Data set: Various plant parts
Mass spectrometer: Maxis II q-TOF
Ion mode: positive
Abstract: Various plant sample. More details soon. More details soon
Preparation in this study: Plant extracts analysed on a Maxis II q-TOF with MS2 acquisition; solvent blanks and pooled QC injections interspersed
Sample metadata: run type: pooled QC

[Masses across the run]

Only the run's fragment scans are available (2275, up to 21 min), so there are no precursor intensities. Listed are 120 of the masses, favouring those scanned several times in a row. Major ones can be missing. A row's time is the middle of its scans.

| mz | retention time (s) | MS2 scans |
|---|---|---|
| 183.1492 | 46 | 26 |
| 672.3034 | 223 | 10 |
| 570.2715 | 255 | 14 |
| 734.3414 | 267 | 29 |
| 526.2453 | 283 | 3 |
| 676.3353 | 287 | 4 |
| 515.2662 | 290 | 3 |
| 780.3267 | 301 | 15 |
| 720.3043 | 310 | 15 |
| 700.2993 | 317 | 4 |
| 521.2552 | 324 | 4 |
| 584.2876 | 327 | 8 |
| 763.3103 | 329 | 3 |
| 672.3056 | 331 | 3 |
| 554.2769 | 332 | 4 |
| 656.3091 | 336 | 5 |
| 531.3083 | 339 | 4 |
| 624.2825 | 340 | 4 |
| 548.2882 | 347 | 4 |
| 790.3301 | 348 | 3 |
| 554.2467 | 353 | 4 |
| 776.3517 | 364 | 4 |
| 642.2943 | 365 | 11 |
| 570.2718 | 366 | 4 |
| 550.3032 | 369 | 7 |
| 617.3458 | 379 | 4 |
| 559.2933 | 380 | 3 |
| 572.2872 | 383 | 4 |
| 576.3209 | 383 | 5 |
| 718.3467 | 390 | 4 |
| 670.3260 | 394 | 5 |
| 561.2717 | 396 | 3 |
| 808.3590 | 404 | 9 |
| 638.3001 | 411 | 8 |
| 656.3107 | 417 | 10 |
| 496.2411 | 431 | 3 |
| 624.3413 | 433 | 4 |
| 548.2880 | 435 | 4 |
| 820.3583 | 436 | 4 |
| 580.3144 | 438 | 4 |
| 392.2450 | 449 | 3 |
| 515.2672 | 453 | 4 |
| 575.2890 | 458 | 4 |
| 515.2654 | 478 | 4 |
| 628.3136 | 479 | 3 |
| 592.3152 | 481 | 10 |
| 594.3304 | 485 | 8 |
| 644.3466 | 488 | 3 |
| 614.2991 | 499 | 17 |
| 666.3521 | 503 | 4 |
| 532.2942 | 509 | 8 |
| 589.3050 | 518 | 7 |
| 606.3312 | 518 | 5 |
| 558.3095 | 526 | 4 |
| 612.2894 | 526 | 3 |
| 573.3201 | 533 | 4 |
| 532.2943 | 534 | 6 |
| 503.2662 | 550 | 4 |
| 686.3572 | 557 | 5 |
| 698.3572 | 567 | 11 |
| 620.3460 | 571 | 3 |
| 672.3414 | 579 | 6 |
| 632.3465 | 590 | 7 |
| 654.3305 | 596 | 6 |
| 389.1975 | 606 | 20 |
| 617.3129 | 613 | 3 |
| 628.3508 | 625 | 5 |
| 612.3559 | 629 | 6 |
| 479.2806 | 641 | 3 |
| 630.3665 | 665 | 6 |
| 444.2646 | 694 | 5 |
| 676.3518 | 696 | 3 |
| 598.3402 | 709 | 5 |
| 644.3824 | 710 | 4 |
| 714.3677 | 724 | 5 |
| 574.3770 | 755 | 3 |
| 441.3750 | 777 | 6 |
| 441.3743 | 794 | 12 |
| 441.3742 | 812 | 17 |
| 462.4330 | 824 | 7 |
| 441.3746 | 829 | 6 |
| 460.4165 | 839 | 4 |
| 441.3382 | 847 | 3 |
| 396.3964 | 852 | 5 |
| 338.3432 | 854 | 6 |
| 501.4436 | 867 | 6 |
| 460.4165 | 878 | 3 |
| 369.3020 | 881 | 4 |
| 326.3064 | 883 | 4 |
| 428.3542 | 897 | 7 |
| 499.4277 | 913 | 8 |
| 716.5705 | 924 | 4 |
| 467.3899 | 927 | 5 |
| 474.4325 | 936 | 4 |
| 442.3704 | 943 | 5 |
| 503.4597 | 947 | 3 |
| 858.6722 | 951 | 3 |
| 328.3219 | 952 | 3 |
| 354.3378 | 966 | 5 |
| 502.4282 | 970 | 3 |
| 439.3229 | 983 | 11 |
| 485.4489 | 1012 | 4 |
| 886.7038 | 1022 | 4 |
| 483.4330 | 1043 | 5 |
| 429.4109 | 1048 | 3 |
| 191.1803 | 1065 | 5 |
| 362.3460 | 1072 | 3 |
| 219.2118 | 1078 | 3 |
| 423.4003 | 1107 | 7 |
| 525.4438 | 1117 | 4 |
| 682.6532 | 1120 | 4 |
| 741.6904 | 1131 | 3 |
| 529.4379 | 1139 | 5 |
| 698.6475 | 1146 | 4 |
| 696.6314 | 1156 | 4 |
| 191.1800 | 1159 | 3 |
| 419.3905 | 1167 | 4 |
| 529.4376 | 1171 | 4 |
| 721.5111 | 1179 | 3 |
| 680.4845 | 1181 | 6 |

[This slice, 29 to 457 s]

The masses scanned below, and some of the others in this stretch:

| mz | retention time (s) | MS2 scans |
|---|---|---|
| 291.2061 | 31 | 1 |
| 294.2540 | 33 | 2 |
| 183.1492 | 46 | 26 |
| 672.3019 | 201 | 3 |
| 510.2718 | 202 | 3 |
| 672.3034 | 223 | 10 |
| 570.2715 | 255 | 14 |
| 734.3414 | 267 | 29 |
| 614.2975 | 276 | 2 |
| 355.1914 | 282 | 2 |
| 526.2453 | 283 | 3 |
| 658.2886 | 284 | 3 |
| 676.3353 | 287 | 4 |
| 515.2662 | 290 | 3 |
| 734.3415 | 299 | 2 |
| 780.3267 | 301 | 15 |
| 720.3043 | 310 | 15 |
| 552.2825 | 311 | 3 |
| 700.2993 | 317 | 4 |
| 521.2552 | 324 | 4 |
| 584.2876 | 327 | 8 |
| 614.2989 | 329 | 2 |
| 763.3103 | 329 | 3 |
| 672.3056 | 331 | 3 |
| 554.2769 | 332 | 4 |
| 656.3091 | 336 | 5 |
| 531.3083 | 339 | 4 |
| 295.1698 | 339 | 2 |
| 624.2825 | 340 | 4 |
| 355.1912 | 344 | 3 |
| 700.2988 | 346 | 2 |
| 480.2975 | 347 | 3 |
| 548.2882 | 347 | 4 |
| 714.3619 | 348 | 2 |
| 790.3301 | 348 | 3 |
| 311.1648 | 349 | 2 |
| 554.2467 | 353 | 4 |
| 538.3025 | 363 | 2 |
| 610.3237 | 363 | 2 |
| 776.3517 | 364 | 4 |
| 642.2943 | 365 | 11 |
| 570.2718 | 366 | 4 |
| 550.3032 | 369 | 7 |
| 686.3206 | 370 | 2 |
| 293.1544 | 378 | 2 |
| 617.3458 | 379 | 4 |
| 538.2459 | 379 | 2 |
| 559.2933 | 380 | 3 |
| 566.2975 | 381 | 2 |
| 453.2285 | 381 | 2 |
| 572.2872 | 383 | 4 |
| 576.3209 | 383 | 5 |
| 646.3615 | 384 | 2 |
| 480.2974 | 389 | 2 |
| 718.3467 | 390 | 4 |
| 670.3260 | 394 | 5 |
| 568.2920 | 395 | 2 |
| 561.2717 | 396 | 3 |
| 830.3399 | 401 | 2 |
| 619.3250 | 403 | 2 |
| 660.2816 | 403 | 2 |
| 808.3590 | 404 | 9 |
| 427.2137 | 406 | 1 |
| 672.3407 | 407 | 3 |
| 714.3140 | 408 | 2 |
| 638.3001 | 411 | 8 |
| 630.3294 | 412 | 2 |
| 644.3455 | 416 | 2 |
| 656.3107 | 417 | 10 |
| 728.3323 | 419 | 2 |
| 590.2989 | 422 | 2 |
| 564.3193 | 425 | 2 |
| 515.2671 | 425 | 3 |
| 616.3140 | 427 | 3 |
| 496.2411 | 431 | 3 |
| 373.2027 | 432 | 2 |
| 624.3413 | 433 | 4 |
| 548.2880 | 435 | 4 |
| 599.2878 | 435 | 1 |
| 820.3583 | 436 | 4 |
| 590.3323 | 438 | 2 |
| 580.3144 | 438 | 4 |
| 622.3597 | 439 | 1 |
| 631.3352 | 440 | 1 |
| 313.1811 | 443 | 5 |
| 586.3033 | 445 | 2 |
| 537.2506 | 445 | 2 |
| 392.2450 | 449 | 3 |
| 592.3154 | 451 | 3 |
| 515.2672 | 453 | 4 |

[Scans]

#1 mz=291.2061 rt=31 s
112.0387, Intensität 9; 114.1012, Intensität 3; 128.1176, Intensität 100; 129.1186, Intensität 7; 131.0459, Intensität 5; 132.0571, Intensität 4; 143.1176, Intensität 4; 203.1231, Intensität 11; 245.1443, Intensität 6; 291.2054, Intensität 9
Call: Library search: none. Candidate ion formulas, none certain: C17H27N2O2+ 0.41.

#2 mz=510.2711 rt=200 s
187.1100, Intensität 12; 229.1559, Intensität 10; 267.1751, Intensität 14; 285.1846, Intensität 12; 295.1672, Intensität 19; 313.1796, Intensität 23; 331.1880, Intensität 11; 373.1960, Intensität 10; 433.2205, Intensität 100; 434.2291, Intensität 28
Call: C26H40NO9+; most likely C26H36O9 as [M+NH4]+. No structure assigned. Confidence 0.96.
Peak formulas, by exact mass: m/z 433.2205 C24H33O7+ (C2H7NO2 lost); m/z 373.1960 C22H29O5+; m/z 331.1880 C20H27O4+; m/z 313.1796 C20H25O3+; m/z 285.1846 C19H25O2+; m/z 267.1751 C19H23O+; m/z 229.1559 C16H21O+; m/z 187.1100 C13H15O+

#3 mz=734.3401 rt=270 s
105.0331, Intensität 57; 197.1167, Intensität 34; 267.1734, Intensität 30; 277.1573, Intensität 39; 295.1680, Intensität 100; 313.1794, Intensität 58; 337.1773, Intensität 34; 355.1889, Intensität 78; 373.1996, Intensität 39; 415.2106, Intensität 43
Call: C37H52NO14+; most likely C37H48O14 as [M+NH4]+. No structure assigned. Confidence 0.97.
Peak formulas, by exact mass: m/z 415.2106 C24H31O6+; m/z 373.1996 C22H29O5+; m/z 355.1889 C22H27O4+; m/z 337.1773 C22H25O3+; m/z 313.1794 C20H25O3+; m/z 295.1680 C20H23O2+; m/z 277.1573 C20H21O+; m/z 267.1734 C19H23O+; m/z 197.1167 C11H17O3+; m/z 105.0331 C7H5O+

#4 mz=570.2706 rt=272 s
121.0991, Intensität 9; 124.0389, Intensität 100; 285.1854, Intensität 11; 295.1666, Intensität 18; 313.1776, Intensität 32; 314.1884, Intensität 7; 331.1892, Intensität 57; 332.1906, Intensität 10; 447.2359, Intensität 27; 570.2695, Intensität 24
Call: C31H40NO9+; most likely C31H39NO9 as [M+H]+. No structure assigned. Confidence 0.87.
Peak formulas, by exact mass: m/z 570.2695 C31H40NO9+ precursor; m/z 447.2359 C25H35O7+; m/z 331.1892 C20H27O4+; m/z 314.1884 C23H24N+; m/z 313.1776 C20H25O3+; m/z 295.1666 C20H23O2+; m/z 285.1854 C19H25O2+; m/z 124.0389 C6H6NO2+; m/z 121.0991 C9H13+

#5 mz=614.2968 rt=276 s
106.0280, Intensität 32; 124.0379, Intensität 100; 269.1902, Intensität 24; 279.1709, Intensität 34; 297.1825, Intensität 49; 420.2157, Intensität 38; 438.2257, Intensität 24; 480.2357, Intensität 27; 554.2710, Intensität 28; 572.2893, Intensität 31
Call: Composition C33H44NO10+; not identified further. Confidence 0.99.
Peak formulas, by exact mass: m/z 572.2893 C31H42NO9+ (C2H2O lost); m/z 554.2710 C31H40NO8+ (C2H4O2 lost); m/z 480.2357 C28H34NO6+; m/z 438.2257 C26H32NO5+; m/z 420.2157 C26H30NO4+; m/z 297.1825 C20H25O2+; m/z 279.1709 C20H23O+; m/z 269.1902 C19H25O+; m/z 124.0379 C6H6NO2+; m/z 106.0280 C6H4NO+

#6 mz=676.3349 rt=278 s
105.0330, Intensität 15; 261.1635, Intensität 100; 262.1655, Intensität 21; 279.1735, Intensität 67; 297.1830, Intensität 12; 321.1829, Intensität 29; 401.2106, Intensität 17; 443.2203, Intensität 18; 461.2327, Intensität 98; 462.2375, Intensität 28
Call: C35H50NO12+; most likely C35H46O12 as [M+NH4]+. No structure assigned. Confidence 0.93.
Peak formulas, by exact mass: m/z 461.2327 C22H37O10+; m/z 321.1829 C22H25O2+; m/z 297.1830 C20H25O2+; m/z 279.1735 C20H23O+; m/z 261.1635 C20H21+; m/z 105.0330 C7H5O+

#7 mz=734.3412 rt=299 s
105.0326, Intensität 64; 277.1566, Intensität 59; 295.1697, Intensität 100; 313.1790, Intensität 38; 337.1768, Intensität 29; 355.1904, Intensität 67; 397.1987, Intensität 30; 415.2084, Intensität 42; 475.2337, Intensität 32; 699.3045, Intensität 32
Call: Composition C37H52NO14+; not identified further. Confidence 0.97.
Peak formulas, by exact mass: m/z 699.3045 C37H47O13+ (H2O + NH3 lost); m/z 415.2084 C24H31O6+; m/z 355.1904 C22H27O4+; m/z 337.1768 C22H25O3+; m/z 313.1790 C20H25O3+; m/z 295.1697 C20H23O2+; m/z 277.1566 C20H21O+; m/z 105.0326 C7H5O+

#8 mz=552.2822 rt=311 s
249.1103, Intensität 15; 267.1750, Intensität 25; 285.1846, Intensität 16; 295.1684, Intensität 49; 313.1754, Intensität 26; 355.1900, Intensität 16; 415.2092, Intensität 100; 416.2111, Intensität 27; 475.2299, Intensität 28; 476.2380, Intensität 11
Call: Composition C28H42NO10+; not identified further. Confidence 1.00.
Peak formulas, by exact mass: m/z 475.2299 C26H35O8+ (C2H7NO2 lost); m/z 415.2092 C24H31O6+; m/z 355.1900 C22H27O4+; m/z 295.1684 C20H23O2+; m/z 285.1846 C19H25O2+; m/z 267.1750 C19H23O+; m/z 249.1103 C14H17O4+

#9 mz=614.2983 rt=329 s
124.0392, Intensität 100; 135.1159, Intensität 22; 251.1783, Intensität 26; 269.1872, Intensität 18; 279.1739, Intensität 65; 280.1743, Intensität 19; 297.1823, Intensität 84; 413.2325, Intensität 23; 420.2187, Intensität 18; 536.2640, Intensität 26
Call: C33H44NO10+; most likely C33H43NO10 as [M+H]+. No structure assigned. Confidence 0.96.
Peak formulas, by exact mass: m/z 536.2640 C31H38NO7+ (C2H6O3 lost); m/z 297.1823 C20H25O2+; m/z 279.1739 C20H23O+; m/z 269.1872 C19H25O+; m/z 251.1783 C19H23+; m/z 135.1159 C10H15+; m/z 124.0392 C6H6NO2+

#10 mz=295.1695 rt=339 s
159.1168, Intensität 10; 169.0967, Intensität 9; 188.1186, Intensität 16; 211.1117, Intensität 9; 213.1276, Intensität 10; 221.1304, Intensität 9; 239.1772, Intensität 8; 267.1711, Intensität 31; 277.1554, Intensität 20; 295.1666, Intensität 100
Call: Tentative composition C20H23O2+. Confidence 0.89.
Peak formulas, by exact mass: m/z 295.1666 C20H23O2+ precursor; m/z 277.1554 C20H21O+ (H2O lost); m/z 267.1711 C19H23O+ (CO lost); m/z 239.1772 C18H23+ (C2O2 lost); m/z 221.1304 C17H17+ (C3H6O2 lost); m/z 213.1276 C15H17O+ (C5H6O lost); m/z 211.1117 C15H15O+ (C5H8O lost); m/z 159.1168 C12H15+

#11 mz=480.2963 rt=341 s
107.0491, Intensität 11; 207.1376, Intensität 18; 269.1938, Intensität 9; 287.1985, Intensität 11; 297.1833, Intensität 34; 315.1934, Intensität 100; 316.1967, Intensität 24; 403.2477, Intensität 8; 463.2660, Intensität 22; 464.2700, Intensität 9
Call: C26H42NO7+; most likely C26H38O7 as [M+NH4]+. No structure assigned. Confidence 0.97.
Peak formulas, by exact mass: m/z 463.2660 C26H39O7+ (NH3 lost); m/z 403.2477 C24H35O5+ (C2H7NO2 lost); m/z 315.1934 C20H27O3+; m/z 287.1985 C19H27O2+; m/z 207.1376 C13H19O2+; m/z 107.0491 C7H7O+

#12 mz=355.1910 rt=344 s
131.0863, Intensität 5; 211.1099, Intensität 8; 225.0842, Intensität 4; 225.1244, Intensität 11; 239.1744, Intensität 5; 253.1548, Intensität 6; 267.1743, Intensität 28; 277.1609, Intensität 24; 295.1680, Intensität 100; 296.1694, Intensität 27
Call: Composition C22H27O4+; not identified further. Confidence 1.00.
Peak formulas, by exact mass: m/z 295.1680 C20H23O2+ (C2H4O2 lost); m/z 277.1609 C20H21O+ (C2H6O3 lost); m/z 267.1743 C19H23O+ (C3H4O3 lost); m/z 225.1244 C16H17O+; m/z 211.1099 C15H15O+; m/z 131.0863 C10H11+

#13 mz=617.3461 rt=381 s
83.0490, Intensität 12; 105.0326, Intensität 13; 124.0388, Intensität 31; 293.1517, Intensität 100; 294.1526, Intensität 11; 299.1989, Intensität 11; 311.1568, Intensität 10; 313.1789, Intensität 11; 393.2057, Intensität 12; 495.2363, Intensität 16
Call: Tentative composition C38H49O7+. Confidence 0.56.
Peak formulas, by exact mass: m/z 495.2363 C29H35O7+; m/z 393.2057 C25H29O4+; m/z 313.1789 C20H25O3+; m/z 299.1989 C20H27O2+; m/z 293.1517 C20H21O2+; m/z 105.0326 C7H5O+; m/z 83.0490 C5H7O+

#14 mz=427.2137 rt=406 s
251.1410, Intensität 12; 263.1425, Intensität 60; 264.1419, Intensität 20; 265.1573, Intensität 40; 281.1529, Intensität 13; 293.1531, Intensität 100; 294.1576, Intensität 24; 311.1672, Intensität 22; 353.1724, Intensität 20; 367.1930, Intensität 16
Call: Reads as calcium adduct ion (CaC17H39O9+). Confidence 0.72.

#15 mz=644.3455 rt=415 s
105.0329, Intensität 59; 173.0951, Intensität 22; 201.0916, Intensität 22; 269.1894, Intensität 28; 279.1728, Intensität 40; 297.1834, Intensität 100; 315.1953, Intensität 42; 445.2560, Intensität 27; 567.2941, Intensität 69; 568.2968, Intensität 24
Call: C35H50NO10+; most likely C35H46O10 as [M+NH4]+. No structure assigned. A better scan would help confirm this. Confidence 0.82.
Peak formulas, by exact mass: m/z 567.2941 C33H43O8+ (C2H7NO2 lost); m/z 445.2560 C26H37O6+; m/z 315.1953 C20H27O3+; m/z 297.1834 C20H25O2+; m/z 279.1728 C20H23O+; m/z 269.1894 C19H25O+; m/z 201.0916 C13H13O2+; m/z 173.0951 C12H13O+; m/z 105.0329 C7H5O+

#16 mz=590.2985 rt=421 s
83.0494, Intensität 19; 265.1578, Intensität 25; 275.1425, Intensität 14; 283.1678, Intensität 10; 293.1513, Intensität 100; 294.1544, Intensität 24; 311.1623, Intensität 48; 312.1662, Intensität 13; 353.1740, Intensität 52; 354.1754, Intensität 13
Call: C31H44NO10+; most likely C31H40O10 as [M+NH4]+. No structure assigned. Confidence 0.93. Class: Prenol lipids.
Peak formulas, by exact mass: m/z 353.1740 C22H25O4+; m/z 311.1623 C20H23O3+; m/z 293.1513 C20H21O2+; m/z 283.1678 C19H23O2+; m/z 275.1425 C20H19O+; m/z 265.1578 C19H21O+; m/z 83.0494 C5H7O+

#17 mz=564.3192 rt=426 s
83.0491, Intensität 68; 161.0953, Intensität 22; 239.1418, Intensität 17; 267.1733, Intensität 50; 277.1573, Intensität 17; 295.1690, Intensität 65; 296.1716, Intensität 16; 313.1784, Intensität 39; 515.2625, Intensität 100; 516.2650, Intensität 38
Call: C30H46NO9+; most likely C30H42O9 as [M+NH4]+. No structure assigned. Confidence 0.99.
Peak formulas, by exact mass: m/z 515.2625 C29H39O8+; m/z 313.1784 C20H25O3+; m/z 295.1690 C20H23O2+; m/z 277.1573 C20H21O+; m/z 267.1733 C19H23O+; m/z 239.1418 C17H19O+; m/z 161.0953 C11H13O+; m/z 83.0491 C5H7O+
Chance of each structure for C30H42O9 [M+NH4]+: 0.12 CC=C(C)C(=O)OC1C(C)=CC23OC2(CC(C)C3OC(C)=O)C(=O)C(C)C(OC(C)=O)C2C(C1OC)C2(C)C; 0.05 CC=C(C)C(=O)OC1C(C)C(=O)C23CC(C)C(OC(C)=O)C2(C=C(C)C(OC(C)=O)C(OC)C2C1C2(C)C)O3 (in silico); 0.83 none of these

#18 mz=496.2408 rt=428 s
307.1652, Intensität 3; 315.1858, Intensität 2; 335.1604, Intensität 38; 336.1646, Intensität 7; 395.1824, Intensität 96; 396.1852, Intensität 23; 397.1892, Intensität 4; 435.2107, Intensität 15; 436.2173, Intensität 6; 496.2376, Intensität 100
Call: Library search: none. Candidate ion formulas, none certain: C21H38NO12+ 0.15.

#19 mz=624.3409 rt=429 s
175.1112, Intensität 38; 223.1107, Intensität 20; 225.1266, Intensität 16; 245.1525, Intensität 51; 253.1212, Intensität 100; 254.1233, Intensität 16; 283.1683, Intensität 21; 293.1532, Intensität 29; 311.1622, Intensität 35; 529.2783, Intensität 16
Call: C32H50NO11+; most likely C32H46O11 as [M+NH4]+. No structure assigned. A better scan would help confirm this. Confidence 0.81.
Peak formulas, by exact mass: m/z 529.2783 C30H41O8+; m/z 311.1622 C20H23O3+; m/z 293.1532 C20H21O2+; m/z 283.1683 C19H23O2+; m/z 253.1212 C17H17O2+; m/z 245.1525 C16H21O2+; m/z 225.1266 C16H17O+; m/z 223.1107 C16H15O+; m/z 175.1112 C12H15O+

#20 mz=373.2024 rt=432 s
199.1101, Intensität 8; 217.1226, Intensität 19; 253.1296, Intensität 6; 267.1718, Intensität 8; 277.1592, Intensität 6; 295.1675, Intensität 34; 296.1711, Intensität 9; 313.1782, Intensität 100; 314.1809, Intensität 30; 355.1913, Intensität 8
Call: C22H29O5+; most likely C22H28O5 as [M+H]+. No structure assigned. Confidence 0.81.
Peak formulas, by exact mass: m/z 355.1913 C22H27O4+ (H2O lost); m/z 313.1782 C20H25O3+ (C2H4O2 lost); m/z 295.1675 C20H23O2+ (C2H6O3 lost); m/z 277.1592 C20H21O+; m/z 267.1718 C19H23O+; m/z 217.1226 C14H17O2+; m/z 199.1101 C14H15O+

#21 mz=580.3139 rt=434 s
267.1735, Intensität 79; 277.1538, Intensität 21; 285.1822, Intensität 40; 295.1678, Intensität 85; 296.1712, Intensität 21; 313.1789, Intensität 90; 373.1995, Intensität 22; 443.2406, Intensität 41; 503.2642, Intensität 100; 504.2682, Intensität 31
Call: Composition C30H46NO10+; not identified further. Confidence 1.00. Class: Prenol lipids.
Peak formulas, by exact mass: m/z 503.2642 C28H39O8+ (C2H7NO2 lost); m/z 443.2406 C26H35O6+; m/z 373.1995 C22H29O5+; m/z 313.1789 C20H25O3+; m/z 295.1678 C20H23O2+; m/z 285.1822 C19H25O2+; m/z 267.1735 C19H23O+

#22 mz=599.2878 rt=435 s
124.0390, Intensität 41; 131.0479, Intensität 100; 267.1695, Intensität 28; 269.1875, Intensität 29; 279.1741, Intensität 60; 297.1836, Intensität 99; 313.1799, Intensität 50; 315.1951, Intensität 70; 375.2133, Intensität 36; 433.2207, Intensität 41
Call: Tentative composition C33H43O10+. Another ion of the same compound would help confirm this. Confidence 0.88.
Peak formulas, by exact mass: m/z 433.2207 C24H33O7+; m/z 375.2133 C22H31O5+; m/z 315.1951 C20H27O3+; m/z 313.1799 C20H25O3+; m/z 297.1836 C20H25O2+; m/z 279.1741 C20H23O+; m/z 269.1875 C19H25O+; m/z 131.0479 C9H7O+

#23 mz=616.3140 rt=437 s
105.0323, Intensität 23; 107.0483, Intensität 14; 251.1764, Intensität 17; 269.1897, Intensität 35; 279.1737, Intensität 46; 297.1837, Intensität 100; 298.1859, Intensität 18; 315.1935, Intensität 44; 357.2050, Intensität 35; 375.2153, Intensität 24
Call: C33H46NO10+; most likely C33H42O10 as [M+NH4]+. No structure assigned. Confidence 0.91.
Peak formulas, by exact mass: m/z 375.2153 C22H31O5+; m/z 357.2050 C22H29O4+; m/z 315.1935 C20H27O3+; m/z 297.1837 C20H25O2+; m/z 279.1737 C20H23O+; m/z 269.1897 C19H25O+; m/z 251.1764 C19H23+; m/z 107.0483 C7H7O+; m/z 105.0323 C7H5O+

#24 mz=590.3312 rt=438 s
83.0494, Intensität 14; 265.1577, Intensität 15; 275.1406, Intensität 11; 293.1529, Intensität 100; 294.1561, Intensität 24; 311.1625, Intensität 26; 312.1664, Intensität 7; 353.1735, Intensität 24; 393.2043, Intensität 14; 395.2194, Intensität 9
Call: C32H48NO9+; most likely C32H44O9 as [M+NH4]+. No structure assigned. Confidence 0.93.
Peak formulas, by exact mass: m/z 395.2194 C25H31O4+; m/z 353.1735 C22H25O4+; m/z 311.1625 C20H23O3+; m/z 293.1529 C20H21O2+; m/z 275.1406 C20H19O+; m/z 265.1577 C19H21O+; m/z 83.0494 C5H7O+

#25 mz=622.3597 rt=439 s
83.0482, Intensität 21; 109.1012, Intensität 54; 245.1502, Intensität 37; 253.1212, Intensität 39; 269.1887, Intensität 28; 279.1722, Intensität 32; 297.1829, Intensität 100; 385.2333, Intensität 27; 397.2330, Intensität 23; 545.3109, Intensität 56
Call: C33H52NO10+; most likely C33H48O10 as [M+NH4]+. No structure assigned. Confidence 0.98.
Peak formulas, by exact mass: m/z 545.3109 C31H45O8+ (C2H7NO2 lost); m/z 397.2330 C25H33O4+; m/z 385.2333 C24H33O4+; m/z 297.1829 C20H25O2+; m/z 279.1722 C20H23O+; m/z 269.1887 C19H25O+; m/z 253.1212 C17H17O2+; m/z 245.1502 C16H21O2+; m/z 109.1012 C8H13+; m/z 83.0482 C5H7O+

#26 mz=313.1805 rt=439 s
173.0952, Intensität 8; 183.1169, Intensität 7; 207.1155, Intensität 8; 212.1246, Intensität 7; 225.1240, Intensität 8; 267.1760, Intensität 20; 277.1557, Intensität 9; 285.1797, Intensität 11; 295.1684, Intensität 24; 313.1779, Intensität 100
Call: Composition C20H25O3+; not identified further. Possibly formed in the source. Confidence 0.96.
Peak formulas, by exact mass: m/z 313.1779 C20H25O3+ precursor; m/z 295.1684 C20H23O2+ (H2O lost); m/z 277.1557 C20H21O+ (2 H2O lost); m/z 267.1760 C19H23O+ (CH2O2 lost); m/z 207.1155 C16H15+; m/z 183.1169 C14H15+; m/z 173.0952 C12H13O+

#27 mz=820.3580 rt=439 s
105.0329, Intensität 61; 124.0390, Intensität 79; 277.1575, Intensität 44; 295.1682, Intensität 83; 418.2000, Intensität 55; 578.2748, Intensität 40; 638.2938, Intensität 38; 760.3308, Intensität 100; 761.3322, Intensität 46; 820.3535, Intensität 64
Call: C44H54NO14+; most likely C44H53NO14 as [M+H]+. No structure assigned. Confidence 0.80.
Peak formulas, by exact mass: m/z 820.3535 C44H54NO14+ precursor; m/z 760.3308 C42H50NO12+ (C2H4O2 lost); m/z 418.2000 C26H28NO4+; m/z 295.1682 C20H23O2+; m/z 277.1575 C20H21O+; m/z 124.0390 C6H6NO2+; m/z 105.0329 C7H5O+

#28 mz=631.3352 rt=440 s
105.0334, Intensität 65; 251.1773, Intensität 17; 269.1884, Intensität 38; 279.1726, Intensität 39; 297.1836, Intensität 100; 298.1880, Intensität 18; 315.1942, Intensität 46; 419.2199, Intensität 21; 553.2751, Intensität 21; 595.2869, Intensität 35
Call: C34H48NO10+; most likely C34H44O10 as [M+NH4]+. No structure assigned. The selected precursor is its M+1 isotope peak. Confidence 0.73.

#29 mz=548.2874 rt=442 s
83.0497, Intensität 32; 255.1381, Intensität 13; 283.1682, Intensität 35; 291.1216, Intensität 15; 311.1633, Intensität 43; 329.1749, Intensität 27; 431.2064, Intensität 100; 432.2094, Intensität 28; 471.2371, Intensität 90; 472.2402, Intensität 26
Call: C29H42NO9+; most likely C29H38O9 as [M+NH4]+. No structure assigned. Confidence 0.98.
Peak formulas, by exact mass: m/z 471.2371 C27H35O7+ (C2H7NO2 lost); m/z 431.2064 C24H31O7+; m/z 329.1749 C20H25O4+; m/z 311.1633 C20H23O3+; m/z 291.1216 C16H19O5+; m/z 283.1682 C19H23O2+; m/z 255.1381 C17H19O2+; m/z 83.0497 C5H7O+
Chance of each structure for C29H38O9 [M+NH4]+: 0.14 CC=C(C)C(=O)OC1C(OC(C)=O)C(C)=CC23OC2(CC(C)C3=O)C(=O)C(C)C(OC(C)=O)C2C1C2(C)C; 0.86 none of these

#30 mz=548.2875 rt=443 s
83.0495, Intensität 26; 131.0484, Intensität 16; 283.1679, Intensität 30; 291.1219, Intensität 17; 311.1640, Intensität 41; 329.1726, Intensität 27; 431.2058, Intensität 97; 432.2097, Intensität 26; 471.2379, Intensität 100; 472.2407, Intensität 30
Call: C29H42NO9+; most likely C29H38O9 as [M+NH4]+. No structure assigned. Confidence 0.98.
Peak formulas, by exact mass: m/z 471.2379 C27H35O7+ (C2H7NO2 lost); m/z 431.2058 C24H31O7+; m/z 329.1726 C20H25O4+; m/z 311.1640 C20H23O3+; m/z 291.1219 C16H19O5+; m/z 283.1679 C19H23O2+; m/z 131.0484 C9H7O+; m/z 83.0495 C5H7O+
Chance of each structure for C29H38O9 [M+NH4]+: 0.14 CC=C(C)C(=O)OC1C(OC(C)=O)C(C)=CC23OC2(CC(C)C3=O)C(=O)C(C)C(OC(C)=O)C2C1C2(C)C; 0.86 none of these

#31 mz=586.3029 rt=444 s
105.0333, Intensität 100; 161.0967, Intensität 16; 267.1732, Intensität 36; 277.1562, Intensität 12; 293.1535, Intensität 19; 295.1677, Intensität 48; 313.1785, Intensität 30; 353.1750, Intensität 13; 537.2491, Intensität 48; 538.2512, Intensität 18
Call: C32H44NO9+; most likely C32H40O9 as [M+NH4]+. No structure assigned. Confidence 0.99.
Peak formulas, by exact mass: m/z 537.2491 C31H37O8+; m/z 353.1750 C22H25O4+; m/z 313.1785 C20H25O3+; m/z 295.1677 C20H23O2+; m/z 293.1535 C20H21O2+; m/z 277.1562 C20H21O+; m/z 267.1732 C19H23O+; m/z 161.0967 C11H13O+; m/z 105.0333 C7H5O+

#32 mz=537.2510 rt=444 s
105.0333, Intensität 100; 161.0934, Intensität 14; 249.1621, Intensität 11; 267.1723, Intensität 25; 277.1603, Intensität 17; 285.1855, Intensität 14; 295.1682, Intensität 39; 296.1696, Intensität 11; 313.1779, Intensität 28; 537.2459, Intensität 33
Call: Composition C31H37O8+; not identified further. Confidence 0.98.
Peak formulas, by exact mass: m/z 537.2459 C31H37O8+ precursor; m/z 313.1779 C20H25O3+; m/z 295.1682 C20H23O2+; m/z 285.1855 C19H25O2+; m/z 277.1603 C20H21O+; m/z 267.1723 C19H23O+; m/z 249.1621 C19H21+; m/z 105.0333 C7H5O+

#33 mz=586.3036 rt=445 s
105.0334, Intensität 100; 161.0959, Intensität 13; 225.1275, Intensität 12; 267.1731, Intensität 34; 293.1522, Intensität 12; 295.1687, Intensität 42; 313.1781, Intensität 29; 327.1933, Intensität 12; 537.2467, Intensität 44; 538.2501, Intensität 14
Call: C32H44NO9+; most likely C32H40O9 as [M+NH4]+. No structure assigned. Confidence 0.99.
Peak formulas, by exact mass: m/z 537.2467 C31H37O8+; m/z 327.1933 C21H27O3+; m/z 313.1781 C20H25O3+; m/z 295.1687 C20H23O2+; m/z 293.1522 C20H21O2+; m/z 267.1731 C19H23O+; m/z 225.1275 C16H17O+; m/z 161.0959 C11H13O+; m/z 105.0334 C7H5O+

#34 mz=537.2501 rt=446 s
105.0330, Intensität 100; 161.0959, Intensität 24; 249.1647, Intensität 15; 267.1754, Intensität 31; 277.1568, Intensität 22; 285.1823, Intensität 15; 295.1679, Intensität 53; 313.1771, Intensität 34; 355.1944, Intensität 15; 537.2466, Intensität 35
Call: Composition C31H37O8+; not identified further. Confidence 0.98.
Peak formulas, by exact mass: m/z 537.2466 C31H37O8+ precursor; m/z 313.1771 C20H25O3+; m/z 295.1679 C20H23O2+; m/z 285.1823 C19H25O2+; m/z 277.1568 C20H21O+; m/z 267.1754 C19H23O+; m/z 249.1647 C19H21+; m/z 161.0959 C11H13O+; m/z 105.0330 C7H5O+

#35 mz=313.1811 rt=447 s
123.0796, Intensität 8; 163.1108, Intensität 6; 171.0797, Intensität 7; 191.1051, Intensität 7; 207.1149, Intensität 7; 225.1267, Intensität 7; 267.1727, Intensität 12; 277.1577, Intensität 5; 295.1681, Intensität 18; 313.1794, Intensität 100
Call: Tentative composition C20H25O3+. Confidence 0.74.
Peak formulas, by exact mass: m/z 313.1794 C20H25O3+ precursor; m/z 295.1681 C20H23O2+ (H2O lost); m/z 277.1577 C20H21O+ (2 H2O lost); m/z 267.1727 C19H23O+ (CH2O2 lost); m/z 225.1267 C16H17O+ (C4H8O2 lost); m/z 207.1149 C16H15+; m/z 191.1051 C12H15O2+; m/z 171.0797 C12H11O+; m/z 163.1108 C11H15O+; m/z 123.0796 C8H11O+

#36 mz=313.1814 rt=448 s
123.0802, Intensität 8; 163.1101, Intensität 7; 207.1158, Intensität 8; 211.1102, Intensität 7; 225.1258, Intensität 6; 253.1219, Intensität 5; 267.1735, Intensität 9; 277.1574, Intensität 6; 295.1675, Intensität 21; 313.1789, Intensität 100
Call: Tentative composition C20H25O3+. Confidence 0.76.
Peak formulas, by exact mass: m/z 313.1789 C20H25O3+ precursor; m/z 295.1675 C20H23O2+ (H2O lost); m/z 277.1574 C20H21O+ (2 H2O lost); m/z 267.1735 C19H23O+ (CH2O2 lost); m/z 253.1219 C17H17O2+ (C3H8O lost); m/z 225.1258 C16H17O+ (C4H8O2 lost); m/z 211.1102 C15H15O+; m/z 207.1158 C16H15+; m/z 163.1101 C11H15O+; m/z 123.0802 C8H11O+

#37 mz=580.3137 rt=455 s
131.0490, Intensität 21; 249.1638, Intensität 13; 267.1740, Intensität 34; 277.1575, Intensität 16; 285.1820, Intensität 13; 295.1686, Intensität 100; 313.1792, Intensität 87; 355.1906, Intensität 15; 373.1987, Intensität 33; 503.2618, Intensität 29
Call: C30H46NO10+; most likely C30H42O10 as [M+NH4]+. No structure assigned. Confidence 0.94.
Peak formulas, by exact mass: m/z 503.2618 C28H39O8+ (C2H7NO2 lost); m/z 373.1987 C22H29O5+; m/z 355.1906 C22H27O4+; m/z 313.1792 C20H25O3+; m/z 295.1686 C20H23O2+; m/z 285.1820 C19H25O2+; m/z 277.1575 C20H21O+; m/z 267.1740 C19H23O+; m/z 249.1638 C19H21+; m/z 131.0490 C9H7O+

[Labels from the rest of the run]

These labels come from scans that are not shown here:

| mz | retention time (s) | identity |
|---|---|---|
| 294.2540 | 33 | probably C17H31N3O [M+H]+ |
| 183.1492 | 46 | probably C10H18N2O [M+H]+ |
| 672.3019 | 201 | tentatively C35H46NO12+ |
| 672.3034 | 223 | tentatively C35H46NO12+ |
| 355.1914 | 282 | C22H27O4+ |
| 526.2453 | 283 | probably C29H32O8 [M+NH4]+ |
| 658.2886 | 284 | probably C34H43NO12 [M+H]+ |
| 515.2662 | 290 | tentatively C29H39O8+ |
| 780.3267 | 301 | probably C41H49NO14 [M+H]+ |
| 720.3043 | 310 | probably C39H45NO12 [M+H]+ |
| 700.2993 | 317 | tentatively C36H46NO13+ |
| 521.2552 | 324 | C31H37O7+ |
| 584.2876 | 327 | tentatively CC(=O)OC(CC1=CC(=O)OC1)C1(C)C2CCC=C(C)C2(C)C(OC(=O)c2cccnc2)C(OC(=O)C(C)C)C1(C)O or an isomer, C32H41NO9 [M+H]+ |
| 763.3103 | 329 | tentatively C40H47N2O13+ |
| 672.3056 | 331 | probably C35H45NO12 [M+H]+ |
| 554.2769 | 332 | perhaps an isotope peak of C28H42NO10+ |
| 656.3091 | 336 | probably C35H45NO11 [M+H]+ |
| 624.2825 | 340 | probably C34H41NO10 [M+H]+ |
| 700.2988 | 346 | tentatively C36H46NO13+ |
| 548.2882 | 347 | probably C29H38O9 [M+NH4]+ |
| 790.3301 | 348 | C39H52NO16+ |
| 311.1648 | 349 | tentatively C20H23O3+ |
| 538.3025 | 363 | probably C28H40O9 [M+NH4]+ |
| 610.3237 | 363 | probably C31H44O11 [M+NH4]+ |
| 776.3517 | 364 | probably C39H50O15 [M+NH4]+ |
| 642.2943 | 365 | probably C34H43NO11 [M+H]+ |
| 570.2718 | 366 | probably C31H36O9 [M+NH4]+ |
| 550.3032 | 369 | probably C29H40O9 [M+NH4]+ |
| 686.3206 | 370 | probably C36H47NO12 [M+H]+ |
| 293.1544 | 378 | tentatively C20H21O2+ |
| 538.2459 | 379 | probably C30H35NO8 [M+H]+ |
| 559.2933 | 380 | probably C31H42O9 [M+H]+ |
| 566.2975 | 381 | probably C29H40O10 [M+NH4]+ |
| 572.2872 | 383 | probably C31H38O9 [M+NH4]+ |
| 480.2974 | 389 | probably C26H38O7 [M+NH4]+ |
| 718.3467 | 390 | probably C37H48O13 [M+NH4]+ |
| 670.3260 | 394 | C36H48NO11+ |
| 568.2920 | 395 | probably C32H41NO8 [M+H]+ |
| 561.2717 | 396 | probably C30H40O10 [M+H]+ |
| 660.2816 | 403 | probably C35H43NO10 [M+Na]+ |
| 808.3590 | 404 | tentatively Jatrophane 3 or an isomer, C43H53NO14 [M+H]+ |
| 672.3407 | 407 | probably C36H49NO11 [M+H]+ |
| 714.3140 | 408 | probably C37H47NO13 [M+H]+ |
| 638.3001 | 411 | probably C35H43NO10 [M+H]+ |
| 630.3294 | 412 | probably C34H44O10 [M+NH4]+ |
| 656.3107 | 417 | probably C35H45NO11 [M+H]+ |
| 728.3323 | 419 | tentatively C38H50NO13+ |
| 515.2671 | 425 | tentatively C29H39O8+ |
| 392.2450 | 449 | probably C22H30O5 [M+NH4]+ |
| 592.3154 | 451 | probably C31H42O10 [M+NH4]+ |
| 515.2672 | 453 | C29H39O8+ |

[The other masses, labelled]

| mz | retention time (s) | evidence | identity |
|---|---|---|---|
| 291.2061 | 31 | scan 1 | not assigned |
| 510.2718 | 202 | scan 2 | probably C26H36O9 [M+NH4]+ |
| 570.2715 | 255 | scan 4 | probably C31H39NO9 [M+H]+ |
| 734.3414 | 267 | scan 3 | probably C37H48O14 [M+NH4]+ |
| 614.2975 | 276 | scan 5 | C33H44NO10+ |
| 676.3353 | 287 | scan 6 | probably C35H46O12 [M+NH4]+ |
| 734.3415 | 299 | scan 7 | C37H52NO14+ |
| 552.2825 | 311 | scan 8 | C28H42NO10+ |
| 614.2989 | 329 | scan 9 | probably C33H43NO10 [M+H]+ |
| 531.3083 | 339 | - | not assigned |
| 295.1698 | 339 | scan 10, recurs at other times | tentatively C20H23O2+ (perhaps background, or a peak's tail) |
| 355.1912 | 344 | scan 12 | C22H27O4+ |
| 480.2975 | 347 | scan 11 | probably C26H38O7 [M+NH4]+ |
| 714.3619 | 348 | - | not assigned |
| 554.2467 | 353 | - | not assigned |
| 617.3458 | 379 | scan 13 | tentatively C38H49O7+ |
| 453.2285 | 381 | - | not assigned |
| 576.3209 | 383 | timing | probably [M+NH4]+ of the molecule that gives 559.2933 (C31H42O9) |
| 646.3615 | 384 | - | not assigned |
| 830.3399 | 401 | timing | probably [M+Na]+ of the molecule that gives 808.3590 (tentatively Jatrophane 3 or an isomer) |
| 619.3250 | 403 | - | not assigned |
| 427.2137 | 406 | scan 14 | probably a calcium adduct ion |
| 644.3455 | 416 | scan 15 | probably C35H46O10 [M+NH4]+ |
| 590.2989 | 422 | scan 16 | probably C31H40O10 [M+NH4]+ |
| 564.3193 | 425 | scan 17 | probably C30H42O9 [M+NH4]+ |
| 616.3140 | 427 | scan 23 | probably C33H42O10 [M+NH4]+ |
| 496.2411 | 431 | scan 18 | not assigned |
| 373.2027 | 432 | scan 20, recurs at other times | probably C22H28O5 [M+H]+ (perhaps background, or a peak's tail) |
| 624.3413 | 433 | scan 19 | probably C32H46O11 [M+NH4]+ |
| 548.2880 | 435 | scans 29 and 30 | probably C29H38O9 [M+NH4]+ |
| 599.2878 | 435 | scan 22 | tentatively C33H43O10+ |
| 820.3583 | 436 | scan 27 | probably C44H53NO14 [M+H]+ |
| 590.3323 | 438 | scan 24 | probably C32H44O9 [M+NH4]+ |
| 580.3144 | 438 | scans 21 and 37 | probably C30H42O10 [M+NH4]+ |
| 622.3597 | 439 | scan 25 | probably C33H48O10 [M+NH4]+ |
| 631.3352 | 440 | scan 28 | perhaps an isotope peak of C34H48NO10+ |
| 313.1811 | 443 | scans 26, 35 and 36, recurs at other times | C20H25O3+ (perhaps background, or a peak's tail) |
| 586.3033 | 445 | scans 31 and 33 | probably C32H40O9 [M+NH4]+ |
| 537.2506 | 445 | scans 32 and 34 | C31H37O8+ |

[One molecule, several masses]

- At 380 s, 2 masses probably come from one molecule, C31H42O9: 559.2933 [M+H]+ and 576.3209 [M+NH4]+.
- At 404 s, 2 masses probably come from one molecule, tentatively Jatrophane 3 or an isomer (C43H53NO14): 808.3590 [M+H]+ and 830.3399 [M+Na]+.